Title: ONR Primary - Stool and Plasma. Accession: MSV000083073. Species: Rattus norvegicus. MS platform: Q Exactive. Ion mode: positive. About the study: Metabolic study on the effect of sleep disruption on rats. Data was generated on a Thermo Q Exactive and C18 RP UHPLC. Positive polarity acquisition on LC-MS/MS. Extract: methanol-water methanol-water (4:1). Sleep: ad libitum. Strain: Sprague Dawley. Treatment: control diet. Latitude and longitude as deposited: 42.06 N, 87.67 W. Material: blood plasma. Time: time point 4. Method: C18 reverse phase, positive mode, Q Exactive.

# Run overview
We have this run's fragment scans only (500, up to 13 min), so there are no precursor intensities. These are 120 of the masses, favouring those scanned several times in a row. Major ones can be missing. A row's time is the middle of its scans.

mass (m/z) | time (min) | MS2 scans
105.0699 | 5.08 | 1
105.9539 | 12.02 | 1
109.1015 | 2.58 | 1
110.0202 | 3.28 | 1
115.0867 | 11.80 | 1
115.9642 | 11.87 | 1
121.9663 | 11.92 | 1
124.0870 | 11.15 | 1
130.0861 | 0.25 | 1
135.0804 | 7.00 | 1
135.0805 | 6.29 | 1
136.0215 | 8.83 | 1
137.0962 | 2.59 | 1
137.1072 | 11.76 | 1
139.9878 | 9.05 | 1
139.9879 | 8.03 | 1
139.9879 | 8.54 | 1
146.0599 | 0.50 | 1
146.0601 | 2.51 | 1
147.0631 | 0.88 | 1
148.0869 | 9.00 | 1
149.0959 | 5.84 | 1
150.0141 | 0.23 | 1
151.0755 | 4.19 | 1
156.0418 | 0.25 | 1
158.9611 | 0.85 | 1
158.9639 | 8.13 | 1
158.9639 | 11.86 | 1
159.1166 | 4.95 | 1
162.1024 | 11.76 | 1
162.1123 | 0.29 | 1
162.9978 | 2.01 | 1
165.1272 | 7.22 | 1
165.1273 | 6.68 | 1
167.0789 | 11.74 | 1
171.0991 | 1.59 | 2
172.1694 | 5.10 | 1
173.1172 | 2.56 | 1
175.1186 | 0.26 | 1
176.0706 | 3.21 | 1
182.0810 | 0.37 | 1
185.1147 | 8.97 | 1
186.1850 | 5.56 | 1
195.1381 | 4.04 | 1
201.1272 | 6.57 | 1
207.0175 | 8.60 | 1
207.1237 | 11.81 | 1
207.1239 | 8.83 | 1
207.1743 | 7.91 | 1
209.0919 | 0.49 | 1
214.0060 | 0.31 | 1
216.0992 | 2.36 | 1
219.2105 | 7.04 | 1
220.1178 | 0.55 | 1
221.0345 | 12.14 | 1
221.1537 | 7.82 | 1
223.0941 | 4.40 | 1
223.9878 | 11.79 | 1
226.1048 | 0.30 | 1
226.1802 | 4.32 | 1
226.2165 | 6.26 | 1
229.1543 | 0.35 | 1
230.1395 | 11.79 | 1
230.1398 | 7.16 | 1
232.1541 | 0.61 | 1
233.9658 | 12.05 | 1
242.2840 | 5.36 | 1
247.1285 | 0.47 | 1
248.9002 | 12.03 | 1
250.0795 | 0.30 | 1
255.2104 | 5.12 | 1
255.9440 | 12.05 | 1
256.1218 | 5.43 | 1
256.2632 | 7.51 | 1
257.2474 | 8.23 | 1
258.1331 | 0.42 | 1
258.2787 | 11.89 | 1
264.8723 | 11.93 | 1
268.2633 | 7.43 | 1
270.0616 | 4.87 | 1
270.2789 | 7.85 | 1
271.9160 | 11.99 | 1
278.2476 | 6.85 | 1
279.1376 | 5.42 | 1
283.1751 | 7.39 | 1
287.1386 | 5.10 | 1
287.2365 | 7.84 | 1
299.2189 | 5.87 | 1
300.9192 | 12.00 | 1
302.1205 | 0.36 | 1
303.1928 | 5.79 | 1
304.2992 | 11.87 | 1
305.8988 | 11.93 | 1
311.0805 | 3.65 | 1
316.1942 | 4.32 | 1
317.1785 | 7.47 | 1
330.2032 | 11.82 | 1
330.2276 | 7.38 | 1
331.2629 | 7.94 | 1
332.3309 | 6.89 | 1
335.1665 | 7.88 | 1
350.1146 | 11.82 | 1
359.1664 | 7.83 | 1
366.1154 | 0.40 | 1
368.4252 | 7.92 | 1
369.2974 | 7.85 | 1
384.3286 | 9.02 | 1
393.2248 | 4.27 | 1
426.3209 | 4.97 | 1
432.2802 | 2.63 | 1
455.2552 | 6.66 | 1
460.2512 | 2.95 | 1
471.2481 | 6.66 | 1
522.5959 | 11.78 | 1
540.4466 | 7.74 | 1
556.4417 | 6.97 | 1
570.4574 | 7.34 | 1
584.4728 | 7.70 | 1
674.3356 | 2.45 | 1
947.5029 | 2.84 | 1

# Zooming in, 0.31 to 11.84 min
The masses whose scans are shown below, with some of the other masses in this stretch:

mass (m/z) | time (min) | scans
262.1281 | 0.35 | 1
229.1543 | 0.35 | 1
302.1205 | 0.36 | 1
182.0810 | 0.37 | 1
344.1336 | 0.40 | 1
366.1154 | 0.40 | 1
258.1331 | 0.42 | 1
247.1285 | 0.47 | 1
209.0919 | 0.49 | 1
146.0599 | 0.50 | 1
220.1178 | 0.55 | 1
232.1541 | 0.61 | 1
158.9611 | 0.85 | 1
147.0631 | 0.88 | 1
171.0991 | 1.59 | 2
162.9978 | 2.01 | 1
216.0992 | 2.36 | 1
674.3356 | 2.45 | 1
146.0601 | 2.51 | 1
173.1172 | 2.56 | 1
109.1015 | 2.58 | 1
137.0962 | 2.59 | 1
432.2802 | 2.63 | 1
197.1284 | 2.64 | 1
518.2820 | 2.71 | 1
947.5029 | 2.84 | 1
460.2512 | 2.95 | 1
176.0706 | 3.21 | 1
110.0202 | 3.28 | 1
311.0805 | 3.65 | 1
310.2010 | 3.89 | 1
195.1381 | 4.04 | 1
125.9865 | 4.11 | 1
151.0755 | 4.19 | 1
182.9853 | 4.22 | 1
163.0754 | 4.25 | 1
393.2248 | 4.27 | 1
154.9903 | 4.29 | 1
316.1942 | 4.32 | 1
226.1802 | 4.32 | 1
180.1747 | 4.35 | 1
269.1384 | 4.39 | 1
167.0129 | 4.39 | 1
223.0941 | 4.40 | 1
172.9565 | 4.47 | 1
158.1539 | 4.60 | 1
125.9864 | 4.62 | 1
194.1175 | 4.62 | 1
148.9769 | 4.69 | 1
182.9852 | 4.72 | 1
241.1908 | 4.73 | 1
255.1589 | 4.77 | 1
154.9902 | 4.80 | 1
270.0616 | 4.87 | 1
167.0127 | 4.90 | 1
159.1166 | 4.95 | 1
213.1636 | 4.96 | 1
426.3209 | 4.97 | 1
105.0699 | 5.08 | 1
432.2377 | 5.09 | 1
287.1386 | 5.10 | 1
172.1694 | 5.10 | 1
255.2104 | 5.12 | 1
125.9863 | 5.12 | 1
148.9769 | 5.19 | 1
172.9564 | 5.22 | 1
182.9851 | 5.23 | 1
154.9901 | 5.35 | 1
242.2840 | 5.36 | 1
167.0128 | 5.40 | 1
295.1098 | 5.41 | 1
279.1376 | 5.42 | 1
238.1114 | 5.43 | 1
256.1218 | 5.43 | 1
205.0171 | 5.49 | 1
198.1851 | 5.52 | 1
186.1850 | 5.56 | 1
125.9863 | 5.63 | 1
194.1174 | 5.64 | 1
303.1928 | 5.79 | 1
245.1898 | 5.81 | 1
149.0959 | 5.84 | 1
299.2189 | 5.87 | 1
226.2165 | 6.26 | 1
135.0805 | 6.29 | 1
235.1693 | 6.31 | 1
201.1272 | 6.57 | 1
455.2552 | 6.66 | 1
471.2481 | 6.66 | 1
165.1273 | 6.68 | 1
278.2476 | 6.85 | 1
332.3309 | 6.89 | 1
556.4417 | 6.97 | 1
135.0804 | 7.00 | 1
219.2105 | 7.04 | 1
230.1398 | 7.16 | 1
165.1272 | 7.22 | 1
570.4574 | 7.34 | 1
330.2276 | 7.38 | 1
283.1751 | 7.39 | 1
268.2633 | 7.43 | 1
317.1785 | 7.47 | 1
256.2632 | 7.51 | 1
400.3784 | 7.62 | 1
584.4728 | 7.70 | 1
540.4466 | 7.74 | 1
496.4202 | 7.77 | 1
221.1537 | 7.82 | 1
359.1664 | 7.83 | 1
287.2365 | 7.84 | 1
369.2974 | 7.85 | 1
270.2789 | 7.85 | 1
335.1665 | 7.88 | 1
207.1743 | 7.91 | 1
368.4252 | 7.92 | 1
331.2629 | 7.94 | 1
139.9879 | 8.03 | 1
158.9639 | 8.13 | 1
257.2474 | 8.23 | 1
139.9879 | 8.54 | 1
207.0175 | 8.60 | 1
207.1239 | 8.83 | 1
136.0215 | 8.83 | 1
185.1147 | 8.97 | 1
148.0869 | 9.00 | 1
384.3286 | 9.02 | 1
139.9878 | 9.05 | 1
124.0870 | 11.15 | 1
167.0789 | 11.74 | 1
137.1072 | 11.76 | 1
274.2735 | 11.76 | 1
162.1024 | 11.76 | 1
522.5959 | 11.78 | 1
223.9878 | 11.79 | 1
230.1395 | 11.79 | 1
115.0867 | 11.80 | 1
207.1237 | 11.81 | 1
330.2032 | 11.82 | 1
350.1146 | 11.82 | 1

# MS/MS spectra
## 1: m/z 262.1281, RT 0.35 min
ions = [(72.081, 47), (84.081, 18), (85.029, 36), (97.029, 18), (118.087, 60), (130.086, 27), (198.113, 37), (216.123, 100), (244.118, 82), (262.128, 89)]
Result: Ion formula probably C11H20NO6+. Likely class: Carboxylic acids and derivatives.
Ranked candidates for C11H21NO7 [M+H-H2O]+:
- N-(1-Deoxy-1-fructosyl)valine, CC(C)C(NCC1(O)OC(CO)C(O)C1O)C(=O)O, p=0.18
- CC(C)C(NCC(=O)C(O)C(O)C(O)CO)C(=O)O, p=0.06
- not listed, p=0.76
Peak assignments:
- 72.081 C4H10N+
- 84.081 C5H10N+
- 85.029 C4H5O2+
- 97.029 C5H5O2+
- 118.087 C5H12NO2+
- 130.086 C6H12NO2+
- 198.113 C10H16NO3+
- 216.123 C10H18NO4+
- 244.118 C11H18NO5+
- 262.128 precursor

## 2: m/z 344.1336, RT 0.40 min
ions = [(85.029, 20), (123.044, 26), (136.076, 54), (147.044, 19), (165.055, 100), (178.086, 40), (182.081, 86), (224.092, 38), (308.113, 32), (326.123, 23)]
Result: Ion formula C15H22NO8+; adduct and structure open. Likely class: Carboxylic acids and derivatives.
Peak assignments:
- 85.029 C4H5O2+
- 123.044 C7H7O2+
- 136.076 C8H10NO+
- 147.044 C9H7O2+
- 165.055 C9H9O3+
- 178.086 C10H12NO2+
- 182.081 C9H12NO3+
- 224.092 C11H14NO4+
- 308.113 C15H18NO6+
- 326.123 C15H20NO7+

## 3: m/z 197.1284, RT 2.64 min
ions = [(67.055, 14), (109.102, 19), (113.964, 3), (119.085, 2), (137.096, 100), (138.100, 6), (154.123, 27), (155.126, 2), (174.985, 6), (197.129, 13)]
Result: Ion formula C10H17N2O2+; adduct and structure open.
Peak assignments:
- 67.055 C5H7+
- 109.102 C8H13+
- 137.096 C9H13O+
- 154.123 C9H16NO+
- 197.129 precursor

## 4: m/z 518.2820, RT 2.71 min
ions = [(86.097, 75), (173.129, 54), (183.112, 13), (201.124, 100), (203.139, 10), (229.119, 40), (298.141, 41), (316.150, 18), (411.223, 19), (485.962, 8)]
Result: Likely formula C22H39N5O9 ([M+H]+, ion C22H40N5O9+).
Peak assignments:
- 86.097 C5H12N+
- 173.129 C8H17N2O2+
- 201.124 C9H17N2O3+
- 203.139 C9H19N2O3+
- 229.119 C10H17N2O4+
- 298.141 C13H20N3O5+
- 316.150 C13H22N3O6+

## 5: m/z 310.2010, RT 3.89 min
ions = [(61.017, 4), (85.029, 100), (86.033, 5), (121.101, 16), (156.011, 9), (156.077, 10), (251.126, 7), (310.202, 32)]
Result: Ion formula C17H28NO4+; adduct and structure open. Likely class: Fatty Acyls.
Peak assignments:
- 85.029 C4H5O2+
- 121.101 C9H13+
- 310.202 precursor

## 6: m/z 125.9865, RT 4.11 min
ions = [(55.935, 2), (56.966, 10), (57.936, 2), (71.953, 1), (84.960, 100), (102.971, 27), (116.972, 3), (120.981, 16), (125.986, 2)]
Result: Probably not a sample metabolite as such: calcium adduct ion, CaC3H4NO2+.

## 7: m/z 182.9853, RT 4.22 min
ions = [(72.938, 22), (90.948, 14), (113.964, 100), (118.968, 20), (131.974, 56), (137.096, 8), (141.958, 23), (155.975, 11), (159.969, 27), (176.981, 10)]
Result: Likely inorganic or metal-containing ion.

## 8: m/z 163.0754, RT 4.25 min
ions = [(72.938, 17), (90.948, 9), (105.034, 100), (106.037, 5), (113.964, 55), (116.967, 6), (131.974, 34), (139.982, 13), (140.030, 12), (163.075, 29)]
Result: Ion formula C10H11O2+; adduct and structure open.

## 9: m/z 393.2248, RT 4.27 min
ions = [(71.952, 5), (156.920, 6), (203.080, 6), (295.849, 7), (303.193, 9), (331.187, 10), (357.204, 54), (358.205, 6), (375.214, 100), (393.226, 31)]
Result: [M+Na]+ of C20H34O6; best candidate, uncertain: TXB2, CCCCCC(O)C=CC1OC(O)CC(O)C1CC=CCCCC(=O)O. Likely class: Fatty Acyls.
Ranked candidates for C20H34O6 [M+Na]+:
- TXB2, CCCCCC(O)C=CC1OC(O)CC(O)C1CC=CCCCC(=O)O, p=0.52
- 6-keto-PGF1a, CCCCCC(O)C=CC1C(O)CC(O)C1CC(=O)CCCCC(=O)O, p=0.08
- not listed, p=0.40
Peak assignments:
- 303.193 C17H28NaO3+
- 375.214 C20H32NaO5+
- 393.226 precursor

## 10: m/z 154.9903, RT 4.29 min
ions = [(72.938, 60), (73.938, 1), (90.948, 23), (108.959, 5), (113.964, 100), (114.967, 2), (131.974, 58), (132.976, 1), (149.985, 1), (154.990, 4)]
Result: Likely inorganic or metal-containing ion.

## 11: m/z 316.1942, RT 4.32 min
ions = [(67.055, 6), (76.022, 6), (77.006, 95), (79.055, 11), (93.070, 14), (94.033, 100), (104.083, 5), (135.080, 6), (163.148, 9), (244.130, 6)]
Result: Ion formula C16H30NO3S+; adduct and structure open.
Peak assignments:
- 67.055 C5H7+
- 76.022 C2H6NS+
- 77.006 C2H5OS+
- 79.055 C6H7+
- 93.070 C7H9+
- 94.033 C2H8NOS+
- 135.080 C9H11O+
- 163.148 C12H19+

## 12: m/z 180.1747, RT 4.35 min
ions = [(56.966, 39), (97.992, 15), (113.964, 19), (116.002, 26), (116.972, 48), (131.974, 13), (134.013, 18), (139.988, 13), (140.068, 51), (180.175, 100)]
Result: Ion formula C12H22N+; adduct and structure open. A better scan would help confirm this. Much of the strong signal is not assigned to this ion.

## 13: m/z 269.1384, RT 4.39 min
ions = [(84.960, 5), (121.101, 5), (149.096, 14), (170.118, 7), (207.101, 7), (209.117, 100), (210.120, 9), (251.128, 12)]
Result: Likely formula C14H20O5 ([M+H]+, ion C14H21O5+).
Ranked candidates for C14H20O5 [M+H]+:
- 3,4-dimethyl-5-carboxyethyl-2-furanpentanoic acid, Cc1c(CCCCC(=O)O)oc(CCC(=O)O)c1C, p=0.45
- CCCCCc1oc(CCC(=O)O)c(C(=O)O)c1C, p=0.21
- 2-[3-(carboxymethyl)-5-hydroxy-1-adamantyl]acetic acid, O=C(O)CC12CC3CC(O)(C1)CC(CC(=O)O)(C3)C2, p=0.04
- CC1CCC2CC(=O)OC3OC4(C)CCC1C23OO4, p=0.03
- not listed, p=0.27
Peak assignments:
- 121.101 C9H13+
- 149.096 C10H13O+
- 207.101 C12H15O3+
- 209.117 C12H17O3+
- 251.128 C14H19O4+

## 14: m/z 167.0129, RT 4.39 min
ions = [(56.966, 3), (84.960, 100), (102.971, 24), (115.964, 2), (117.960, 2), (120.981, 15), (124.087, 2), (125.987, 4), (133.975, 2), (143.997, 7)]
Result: Likely inorganic or metal-containing ion.

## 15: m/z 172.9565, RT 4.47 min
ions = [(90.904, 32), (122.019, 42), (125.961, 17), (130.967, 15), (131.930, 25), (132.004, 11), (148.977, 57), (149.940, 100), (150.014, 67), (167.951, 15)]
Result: Likely inorganic or metal-containing ion.

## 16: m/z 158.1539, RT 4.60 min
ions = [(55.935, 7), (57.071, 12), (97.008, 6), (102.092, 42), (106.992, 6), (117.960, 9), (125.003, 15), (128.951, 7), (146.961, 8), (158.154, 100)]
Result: Likely formula C9H19NO ([M+H]+, ion C9H20NO+).

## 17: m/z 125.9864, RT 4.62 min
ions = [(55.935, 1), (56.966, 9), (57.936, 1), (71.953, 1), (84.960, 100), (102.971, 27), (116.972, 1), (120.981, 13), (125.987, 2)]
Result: Probably not a sample metabolite as such: calcium adduct ion, CaC3H4NO2+.

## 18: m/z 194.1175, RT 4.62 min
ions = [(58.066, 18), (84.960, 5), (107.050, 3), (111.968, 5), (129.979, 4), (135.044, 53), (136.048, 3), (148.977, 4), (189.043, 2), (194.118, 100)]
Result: Ion formula C11H16NO2+; adduct and structure open. A better scan would help confirm this.
Ranked candidates for C11H16NO2 [M]+:
- (4-carboxyphenyl)methyl-trimethylazanium, C[N+](C)(C)Cc1ccc(C(=O)O)cc1, p=0.47
- not listed, p=0.53
Peak assignments:
- 58.066 C3H8N+
- 107.050 C7H7O+
- 135.044 C8H7O2+
- 194.118 precursor

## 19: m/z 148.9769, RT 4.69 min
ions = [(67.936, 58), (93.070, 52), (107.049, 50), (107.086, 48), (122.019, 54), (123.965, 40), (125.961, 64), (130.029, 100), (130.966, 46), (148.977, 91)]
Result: Mass differences fit H2O to 130.966. Formula: undetermined. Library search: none.

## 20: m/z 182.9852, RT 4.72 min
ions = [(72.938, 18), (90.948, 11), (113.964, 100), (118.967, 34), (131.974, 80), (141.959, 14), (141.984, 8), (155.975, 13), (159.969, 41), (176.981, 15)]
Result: Likely inorganic or metal-containing ion.

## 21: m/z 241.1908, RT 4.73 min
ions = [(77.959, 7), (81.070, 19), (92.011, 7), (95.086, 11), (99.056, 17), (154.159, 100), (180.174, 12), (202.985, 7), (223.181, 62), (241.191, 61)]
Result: Ion formula C13H25N2O2+; adduct and structure open.
Peak assignments:
- 81.070 C6H9+
- 95.086 C7H11+
- 99.056 C4H7N2O+
- 154.159 C10H20N+
- 180.174 C12H22N+
- 223.181 C13H23N2O+
- 241.191 precursor

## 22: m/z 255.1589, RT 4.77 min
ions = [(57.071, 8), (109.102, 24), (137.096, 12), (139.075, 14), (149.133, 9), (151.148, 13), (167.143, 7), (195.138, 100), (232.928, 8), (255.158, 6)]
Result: Likely formula C14H22O4 ([M+H]+, ion C14H23O4+).
Peak assignments:
- 57.071 C4H9+
- 109.102 C8H13+
- 137.096 C9H13O+
- 139.075 C8H11O2+
- 149.133 C11H17+
- 151.148 C11H19+
- 167.143 C11H19O+
- 195.138 C12H19O2+
- 255.158 precursor

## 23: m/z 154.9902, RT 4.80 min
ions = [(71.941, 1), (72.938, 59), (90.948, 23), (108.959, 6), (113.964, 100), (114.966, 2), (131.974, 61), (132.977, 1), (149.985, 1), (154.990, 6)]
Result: Likely inorganic or metal-containing ion.

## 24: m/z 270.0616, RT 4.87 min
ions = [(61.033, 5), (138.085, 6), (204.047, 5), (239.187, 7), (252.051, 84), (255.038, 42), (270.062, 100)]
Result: Ion formula probably C12H16NO2S2+.
Peak assignments:
- 204.047 C11H10NOS+
- 252.051 C12H14NOS2+
- 255.038 C11H13NO2S2+•
- 270.062 precursor

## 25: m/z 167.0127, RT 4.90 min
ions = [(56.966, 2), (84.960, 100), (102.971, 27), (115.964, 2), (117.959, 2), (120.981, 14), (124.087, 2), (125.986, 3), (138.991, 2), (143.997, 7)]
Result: Likely inorganic or metal-containing ion.

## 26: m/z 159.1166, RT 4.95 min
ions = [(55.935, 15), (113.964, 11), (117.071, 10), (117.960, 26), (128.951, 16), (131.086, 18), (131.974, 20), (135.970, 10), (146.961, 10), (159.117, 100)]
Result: Ion formula C12H15+; adduct and structure open. A better scan would help confirm this.

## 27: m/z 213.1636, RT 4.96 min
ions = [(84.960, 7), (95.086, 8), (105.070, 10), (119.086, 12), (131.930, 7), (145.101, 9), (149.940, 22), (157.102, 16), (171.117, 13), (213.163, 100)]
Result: Ion formula probably C16H21+.
Peak assignments:
- 95.086 C7H11+
- 105.070 C8H9+
- 119.086 C9H11+
- 145.101 C11H13+
- 157.102 C12H13+
- 171.117 C13H15+
- 213.163 precursor

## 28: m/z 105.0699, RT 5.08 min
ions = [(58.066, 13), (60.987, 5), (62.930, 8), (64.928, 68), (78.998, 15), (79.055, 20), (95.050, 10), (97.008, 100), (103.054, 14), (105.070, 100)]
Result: Ion formula C8H9+; adduct and structure open. Much of the strong signal is not assigned to this ion.

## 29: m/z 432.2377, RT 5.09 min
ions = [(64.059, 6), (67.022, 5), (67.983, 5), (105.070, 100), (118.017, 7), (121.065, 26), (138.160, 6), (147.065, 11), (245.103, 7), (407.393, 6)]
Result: Likely formula C24H30O6 ([M+NH4]+, ion C24H34NO6+).
Peak assignments:
- 105.070 C8H9+
- 121.065 C8H9O+
- 147.065 C6H11O4+
- 245.103 C11H17O6+

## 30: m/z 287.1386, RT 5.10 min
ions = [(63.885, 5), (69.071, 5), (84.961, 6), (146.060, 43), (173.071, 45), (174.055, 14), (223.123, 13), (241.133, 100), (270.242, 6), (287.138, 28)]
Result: Tentatively 3-methyl-2-(quinoline-2-carbonylamino)pentanoic acid, CCC(C)C(NC(=O)c1ccc2ccccc2n1)C(=O)O or a related isomer (C16H18N2O3, [M+H]+).
Ranked candidates for C16H18N2O3 [M+H]+:
- 3-methyl-2-(quinoline-2-carbonylamino)pentanoic acid, CCC(C)C(NC(=O)c1ccc2ccccc2n1)C(=O)O, p=0.23
- not listed, p=0.77
Peak assignments:
- 69.071 C5H9+
- 146.060 C9H8NO+
- 173.071 C10H9N2O+
- 174.055 C10H8NO2+
- 223.123 C15H15N2+
- 241.133 C15H17N2O+
- 287.138 precursor

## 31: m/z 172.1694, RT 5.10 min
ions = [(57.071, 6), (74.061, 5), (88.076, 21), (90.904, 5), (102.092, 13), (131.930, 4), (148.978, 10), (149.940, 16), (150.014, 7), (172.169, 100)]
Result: Likely formula C10H21NO ([M+H]+, ion C10H22NO+).

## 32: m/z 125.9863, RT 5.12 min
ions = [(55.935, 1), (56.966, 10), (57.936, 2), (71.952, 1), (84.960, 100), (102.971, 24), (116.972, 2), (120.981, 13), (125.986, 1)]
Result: Probably not a sample metabolite as such: calcium adduct ion, CaC3H4NO2+.

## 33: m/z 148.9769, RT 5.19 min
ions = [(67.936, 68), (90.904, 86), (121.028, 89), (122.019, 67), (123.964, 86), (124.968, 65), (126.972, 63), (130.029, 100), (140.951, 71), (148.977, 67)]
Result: Likely inorganic or metal-containing ion.

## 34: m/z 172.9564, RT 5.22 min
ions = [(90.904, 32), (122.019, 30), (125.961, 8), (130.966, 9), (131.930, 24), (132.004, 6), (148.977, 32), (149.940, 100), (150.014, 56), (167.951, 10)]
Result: Likely inorganic or metal-containing ion.

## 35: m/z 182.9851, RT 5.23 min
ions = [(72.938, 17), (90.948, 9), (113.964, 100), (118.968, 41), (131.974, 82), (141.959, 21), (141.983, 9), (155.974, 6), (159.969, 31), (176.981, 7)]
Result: Likely inorganic or metal-containing ion.

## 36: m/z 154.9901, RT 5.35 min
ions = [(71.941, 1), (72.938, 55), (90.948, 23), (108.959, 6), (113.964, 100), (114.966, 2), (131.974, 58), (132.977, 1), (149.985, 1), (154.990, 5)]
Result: Likely inorganic or metal-containing ion.

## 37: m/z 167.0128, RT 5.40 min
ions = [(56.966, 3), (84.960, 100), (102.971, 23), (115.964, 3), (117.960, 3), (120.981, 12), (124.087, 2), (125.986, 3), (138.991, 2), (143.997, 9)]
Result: Likely inorganic or metal-containing ion.

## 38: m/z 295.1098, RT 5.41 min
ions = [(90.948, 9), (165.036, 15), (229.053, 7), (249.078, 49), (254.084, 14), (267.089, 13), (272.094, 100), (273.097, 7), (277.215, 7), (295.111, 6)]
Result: Probably not a sample metabolite as such: iron adduct ion, FeC13H23N2O2+.

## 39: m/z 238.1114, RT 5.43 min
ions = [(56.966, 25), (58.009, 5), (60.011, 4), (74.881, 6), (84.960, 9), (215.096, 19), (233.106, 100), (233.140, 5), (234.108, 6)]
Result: Probably not a sample metabolite as such: calcium adduct ion, CaC11H20NO2+.

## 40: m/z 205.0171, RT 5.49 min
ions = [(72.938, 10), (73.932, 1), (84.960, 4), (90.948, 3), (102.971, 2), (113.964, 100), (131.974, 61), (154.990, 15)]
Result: Likely inorganic or metal-containing ion.

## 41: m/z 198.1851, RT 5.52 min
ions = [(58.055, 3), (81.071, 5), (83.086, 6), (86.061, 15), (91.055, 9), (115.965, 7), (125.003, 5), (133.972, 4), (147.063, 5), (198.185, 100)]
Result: [M+H]+ of C12H23NO; best candidate, uncertain: N-Octyl-2-pyrrolidone, CCCCCCCCN1CCCC1=O.
Ranked candidates for C12H23NO [M+H]+:
- N-Octyl-2-pyrrolidone, CCCCCCCCN1CCCC1=O, p=0.64
- N-octylbut-2-enamide, CC=CC(=O)NCCCCCCCC, p=0.04
- not listed, p=0.32
Peak assignments:
- 81.071 C6H9+
- 83.086 C6H11+
- 86.061 C4H8NO+
- 91.055 C7H7+
- 198.185 precursor

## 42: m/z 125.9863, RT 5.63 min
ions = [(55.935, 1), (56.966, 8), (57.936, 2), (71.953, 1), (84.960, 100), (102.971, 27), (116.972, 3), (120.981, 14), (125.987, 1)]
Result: Probably not a sample metabolite as such: calcium adduct ion, CaC3H4NO2+.

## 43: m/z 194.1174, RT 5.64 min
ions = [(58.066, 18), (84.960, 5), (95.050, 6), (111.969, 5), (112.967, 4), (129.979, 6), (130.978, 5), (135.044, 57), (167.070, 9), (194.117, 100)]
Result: Ion formula C11H16NO2+; adduct and structure open. A better scan would help confirm this.
Ranked candidates for C11H16NO2 [M]+:
- (4-carboxyphenyl)methyl-trimethylazanium, C[N+](C)(C)Cc1ccc(C(=O)O)cc1, p=0.47
- not listed, p=0.53
Peak assignments:
- 58.066 C3H8N+
- 95.050 C6H7O+
- 135.044 C8H7O2+
- 194.117 precursor

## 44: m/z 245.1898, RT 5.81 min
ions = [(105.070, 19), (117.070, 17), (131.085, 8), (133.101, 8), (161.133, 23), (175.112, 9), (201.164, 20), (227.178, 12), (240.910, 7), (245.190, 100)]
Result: Ion formula C17H25O+; adduct and structure open.
Peak assignments:
- 105.070 C8H9+
- 117.070 C9H9+
- 131.085 C10H11+
- 133.101 C10H13+
- 161.133 C12H17+
- 175.112 C12H15O+
- 201.164 C15H21+
- 245.190 precursor

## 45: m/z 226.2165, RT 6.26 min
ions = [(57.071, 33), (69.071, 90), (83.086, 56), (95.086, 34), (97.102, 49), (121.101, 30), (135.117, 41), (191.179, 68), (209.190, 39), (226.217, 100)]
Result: Ion formula C14H28NO+; adduct and structure open. Likely class: Fatty Acyls.
Peak assignments:
- 57.071 C4H9+
- 69.071 C5H9+
- 83.086 C6H11+
- 95.086 C7H11+
- 97.102 C7H13+
- 121.101 C9H13+
- 191.179 C14H23+
- 209.190 C14H25O+
- 226.217 precursor

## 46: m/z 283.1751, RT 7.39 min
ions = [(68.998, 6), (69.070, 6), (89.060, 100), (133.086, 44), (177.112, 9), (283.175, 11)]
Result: Ion formula C12H27O7+; adduct and structure open. May be an in-source fragment.
Peak assignments:
- 68.998 C3HO2+
- 69.070 C5H9+
- 89.060 C4H9O2+
- 133.086 C6H13O3+
- 177.112 C8H17O4+
- 283.175 precursor

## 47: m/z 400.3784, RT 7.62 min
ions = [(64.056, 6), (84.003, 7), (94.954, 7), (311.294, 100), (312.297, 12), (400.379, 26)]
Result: Ion formula C24H50NO3+; adduct and structure open.
Peak assignments:
- 311.294 C20H39O2+
- 400.379 precursor

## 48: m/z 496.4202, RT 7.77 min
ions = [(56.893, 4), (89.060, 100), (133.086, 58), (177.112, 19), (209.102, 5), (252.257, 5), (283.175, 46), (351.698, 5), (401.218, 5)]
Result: Likely formula C26H54O7 ([M+NH4]+, ion C26H58NO7+). Likely class: Organooxygen compounds.
Peak assignments:
- 209.102 C8H17O6+
- 283.175 C12H27O7+

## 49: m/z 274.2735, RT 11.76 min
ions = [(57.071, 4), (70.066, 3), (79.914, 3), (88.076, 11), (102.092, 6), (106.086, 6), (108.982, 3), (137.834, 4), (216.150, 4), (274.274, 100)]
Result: Ion formula C16H36NO2+; adduct and structure open.
Peak assignments:
- 57.071 C4H9+
- 70.066 C4H8N+
- 88.076 C4H10NO+
- 102.092 C5H12NO+
- 106.086 C4H12NO2+
- 274.274 precursor

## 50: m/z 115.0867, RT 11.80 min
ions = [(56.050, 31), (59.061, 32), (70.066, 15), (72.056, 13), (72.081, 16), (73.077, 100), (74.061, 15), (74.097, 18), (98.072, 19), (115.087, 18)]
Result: Likely formula C5H10N2O ([M+H]+, ion C5H11N2O+).
Peak assignments:
- 56.050 C3H6N+
- 59.061 C2H7N2+
- 70.066 C4H8N+
- 72.081 C4H10N+
- 73.077 C3H9N2+
- 74.061 C3H8NO+
- 115.087 precursor

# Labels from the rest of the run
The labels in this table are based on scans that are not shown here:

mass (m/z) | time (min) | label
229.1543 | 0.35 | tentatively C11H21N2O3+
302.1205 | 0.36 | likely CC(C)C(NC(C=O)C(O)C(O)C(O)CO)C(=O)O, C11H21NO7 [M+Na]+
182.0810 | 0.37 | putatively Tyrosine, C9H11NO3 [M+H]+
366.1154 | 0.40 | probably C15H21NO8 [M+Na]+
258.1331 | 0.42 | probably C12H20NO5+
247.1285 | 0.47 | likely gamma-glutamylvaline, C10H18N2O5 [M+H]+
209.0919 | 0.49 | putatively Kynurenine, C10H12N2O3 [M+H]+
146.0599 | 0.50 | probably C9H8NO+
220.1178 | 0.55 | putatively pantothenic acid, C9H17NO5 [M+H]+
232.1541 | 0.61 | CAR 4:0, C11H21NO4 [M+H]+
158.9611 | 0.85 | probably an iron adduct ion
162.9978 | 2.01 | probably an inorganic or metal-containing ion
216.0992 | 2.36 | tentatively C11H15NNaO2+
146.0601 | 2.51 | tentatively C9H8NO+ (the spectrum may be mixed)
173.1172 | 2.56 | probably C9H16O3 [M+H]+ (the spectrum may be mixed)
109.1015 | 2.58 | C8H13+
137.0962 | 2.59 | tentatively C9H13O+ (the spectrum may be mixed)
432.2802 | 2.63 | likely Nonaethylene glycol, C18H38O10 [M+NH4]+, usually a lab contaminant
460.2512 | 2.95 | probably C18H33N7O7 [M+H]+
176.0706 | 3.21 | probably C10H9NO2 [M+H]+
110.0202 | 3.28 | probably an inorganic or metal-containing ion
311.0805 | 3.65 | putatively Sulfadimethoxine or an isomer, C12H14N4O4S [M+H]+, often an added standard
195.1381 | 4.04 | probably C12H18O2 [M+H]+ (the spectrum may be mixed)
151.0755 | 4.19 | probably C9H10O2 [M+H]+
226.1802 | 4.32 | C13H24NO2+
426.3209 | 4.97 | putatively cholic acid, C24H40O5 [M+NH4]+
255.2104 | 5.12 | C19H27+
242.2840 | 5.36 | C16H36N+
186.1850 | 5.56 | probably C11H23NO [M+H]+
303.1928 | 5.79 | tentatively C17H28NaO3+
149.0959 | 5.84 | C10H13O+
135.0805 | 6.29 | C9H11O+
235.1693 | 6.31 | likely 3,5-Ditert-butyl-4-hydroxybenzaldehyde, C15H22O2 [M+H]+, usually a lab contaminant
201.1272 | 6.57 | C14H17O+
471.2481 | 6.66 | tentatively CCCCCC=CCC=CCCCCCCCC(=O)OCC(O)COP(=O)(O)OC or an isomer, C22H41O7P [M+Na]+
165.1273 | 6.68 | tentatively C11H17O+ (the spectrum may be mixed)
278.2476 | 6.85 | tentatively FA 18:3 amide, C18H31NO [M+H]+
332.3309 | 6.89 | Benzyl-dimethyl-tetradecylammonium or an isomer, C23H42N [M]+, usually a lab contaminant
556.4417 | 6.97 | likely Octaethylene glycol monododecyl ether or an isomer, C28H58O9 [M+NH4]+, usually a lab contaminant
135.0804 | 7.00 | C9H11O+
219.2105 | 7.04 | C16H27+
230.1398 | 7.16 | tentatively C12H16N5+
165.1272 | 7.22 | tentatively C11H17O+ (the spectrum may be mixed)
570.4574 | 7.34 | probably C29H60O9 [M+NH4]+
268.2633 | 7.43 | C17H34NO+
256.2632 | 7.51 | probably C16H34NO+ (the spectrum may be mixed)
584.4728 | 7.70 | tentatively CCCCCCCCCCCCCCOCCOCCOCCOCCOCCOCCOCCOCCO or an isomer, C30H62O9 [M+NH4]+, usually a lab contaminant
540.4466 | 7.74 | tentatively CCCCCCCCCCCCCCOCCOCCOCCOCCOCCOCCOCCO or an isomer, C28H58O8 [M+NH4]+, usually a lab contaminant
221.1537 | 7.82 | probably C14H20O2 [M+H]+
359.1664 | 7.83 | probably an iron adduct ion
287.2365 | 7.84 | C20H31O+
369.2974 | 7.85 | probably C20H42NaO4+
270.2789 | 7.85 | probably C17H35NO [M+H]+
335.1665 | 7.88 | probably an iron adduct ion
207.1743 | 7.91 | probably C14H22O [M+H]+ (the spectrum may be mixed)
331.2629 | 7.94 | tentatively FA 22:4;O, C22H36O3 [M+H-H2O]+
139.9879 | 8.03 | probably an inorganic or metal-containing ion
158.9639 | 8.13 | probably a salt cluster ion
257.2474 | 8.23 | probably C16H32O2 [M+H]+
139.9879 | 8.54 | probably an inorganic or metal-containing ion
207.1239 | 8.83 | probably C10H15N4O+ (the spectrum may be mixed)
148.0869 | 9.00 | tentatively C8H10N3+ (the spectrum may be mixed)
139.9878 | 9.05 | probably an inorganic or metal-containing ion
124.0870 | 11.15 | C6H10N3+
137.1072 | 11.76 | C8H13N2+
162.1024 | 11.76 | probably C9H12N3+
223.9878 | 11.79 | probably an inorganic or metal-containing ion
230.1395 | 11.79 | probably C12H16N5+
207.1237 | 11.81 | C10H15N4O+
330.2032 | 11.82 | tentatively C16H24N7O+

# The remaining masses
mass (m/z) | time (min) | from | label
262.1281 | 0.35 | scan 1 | tentatively C11H20NO6+
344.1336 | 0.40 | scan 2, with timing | probably [M+H]+ of the molecule that gives 366.1154 (C15H21NO8)
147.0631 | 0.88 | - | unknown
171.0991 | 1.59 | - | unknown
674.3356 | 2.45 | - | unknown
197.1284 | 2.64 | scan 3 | C10H17N2O2+
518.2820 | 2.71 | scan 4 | probably C22H39N5O9 [M+H]+
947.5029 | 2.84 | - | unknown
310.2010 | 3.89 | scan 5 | C17H28NO4+
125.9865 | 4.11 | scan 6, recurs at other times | probably a calcium adduct ion (perhaps background, or a peak's tail)
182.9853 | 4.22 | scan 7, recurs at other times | probably an inorganic or metal-containing ion (perhaps background, or a peak's tail)
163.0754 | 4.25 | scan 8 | probably C10H11O2+
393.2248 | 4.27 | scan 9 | tentatively TXB2, C20H34O6 [M+Na]+
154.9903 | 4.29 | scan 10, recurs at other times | probably an inorganic or metal-containing ion (perhaps background, or a peak's tail)
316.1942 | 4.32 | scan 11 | C16H30NO3S+
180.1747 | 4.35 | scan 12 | probably C12H22N+ (the spectrum may be mixed)
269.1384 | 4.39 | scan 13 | probably C14H20O5 [M+H]+
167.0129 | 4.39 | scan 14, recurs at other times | probably an inorganic or metal-containing ion (perhaps background, or a peak's tail)
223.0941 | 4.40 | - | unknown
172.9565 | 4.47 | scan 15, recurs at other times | probably an inorganic or metal-containing ion (perhaps background, or a peak's tail)
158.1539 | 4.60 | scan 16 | probably C9H19NO [M+H]+
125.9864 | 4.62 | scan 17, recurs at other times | probably a calcium adduct ion (perhaps background, or a peak's tail)
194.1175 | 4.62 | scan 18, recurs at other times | probably C11H16NO2+ (perhaps background, or a peak's tail)
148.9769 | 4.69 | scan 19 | unknown
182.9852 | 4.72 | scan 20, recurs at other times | probably an inorganic or metal-containing ion (perhaps background, or a peak's tail)
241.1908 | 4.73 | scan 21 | C13H25N2O2+
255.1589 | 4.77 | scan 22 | probably C14H22O4 [M+H]+
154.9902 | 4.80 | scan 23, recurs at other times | probably an inorganic or metal-containing ion (perhaps background, or a peak's tail)
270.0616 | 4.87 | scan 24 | tentatively C12H16NO2S2+
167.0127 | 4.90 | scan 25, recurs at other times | probably an inorganic or metal-containing ion (perhaps background, or a peak's tail)
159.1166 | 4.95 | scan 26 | probably C12H15+
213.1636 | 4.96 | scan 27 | tentatively C16H21+
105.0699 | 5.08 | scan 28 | probably C8H9+ (the spectrum may be mixed)
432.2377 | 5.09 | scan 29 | probably C24H30O6 [M+NH4]+
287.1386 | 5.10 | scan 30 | tentatively 3-methyl-2-(quinoline-2-carbonylamino)pentanoic acid or an isomer, C16H18N2O3 [M+H]+
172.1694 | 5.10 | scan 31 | probably C10H21NO [M+H]+
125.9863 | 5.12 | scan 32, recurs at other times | probably a calcium adduct ion (perhaps background, or a peak's tail)
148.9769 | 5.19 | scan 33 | probably an inorganic or metal-containing ion
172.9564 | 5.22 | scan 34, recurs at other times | probably an inorganic or metal-containing ion (perhaps background, or a peak's tail)
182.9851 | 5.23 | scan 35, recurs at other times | probably an inorganic or metal-containing ion (perhaps background, or a peak's tail)
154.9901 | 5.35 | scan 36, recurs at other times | probably an inorganic or metal-containing ion (perhaps background, or a peak's tail)
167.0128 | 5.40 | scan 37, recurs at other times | probably an inorganic or metal-containing ion (perhaps background, or a peak's tail)
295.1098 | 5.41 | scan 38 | probably an iron adduct ion
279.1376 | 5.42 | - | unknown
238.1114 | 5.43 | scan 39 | probably a calcium adduct ion
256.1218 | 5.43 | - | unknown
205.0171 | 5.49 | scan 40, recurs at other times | probably an inorganic or metal-containing ion (perhaps background, or a peak's tail)
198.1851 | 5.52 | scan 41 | tentatively N-Octyl-2-pyrrolidone, C12H23NO [M+H]+, usually a lab contaminant
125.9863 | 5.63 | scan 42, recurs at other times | probably a calcium adduct ion (perhaps background, or a peak's tail)
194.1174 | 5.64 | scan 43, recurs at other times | probably C11H16NO2+ (perhaps background, or a peak's tail)
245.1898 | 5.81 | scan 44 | C17H25O+
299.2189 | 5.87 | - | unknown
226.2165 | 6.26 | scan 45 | C14H28NO+
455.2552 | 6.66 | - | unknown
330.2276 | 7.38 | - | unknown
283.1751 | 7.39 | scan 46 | C12H27O7+
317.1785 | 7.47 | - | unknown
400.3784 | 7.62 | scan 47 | C24H50NO3+
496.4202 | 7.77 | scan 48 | probably C26H54O7 [M+NH4]+
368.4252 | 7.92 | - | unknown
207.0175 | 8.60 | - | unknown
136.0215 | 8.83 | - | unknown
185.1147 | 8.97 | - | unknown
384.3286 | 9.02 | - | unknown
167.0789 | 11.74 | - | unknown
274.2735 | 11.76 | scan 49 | C16H36NO2+
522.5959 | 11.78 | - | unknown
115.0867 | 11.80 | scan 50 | probably C5H10N2O [M+H]+
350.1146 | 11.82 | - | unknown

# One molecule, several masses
- At 0.40 min, 2 masses probably come from one molecule, C15H21NO8: 366.1154 [M+Na]+ and 344.1336 [M+H]+.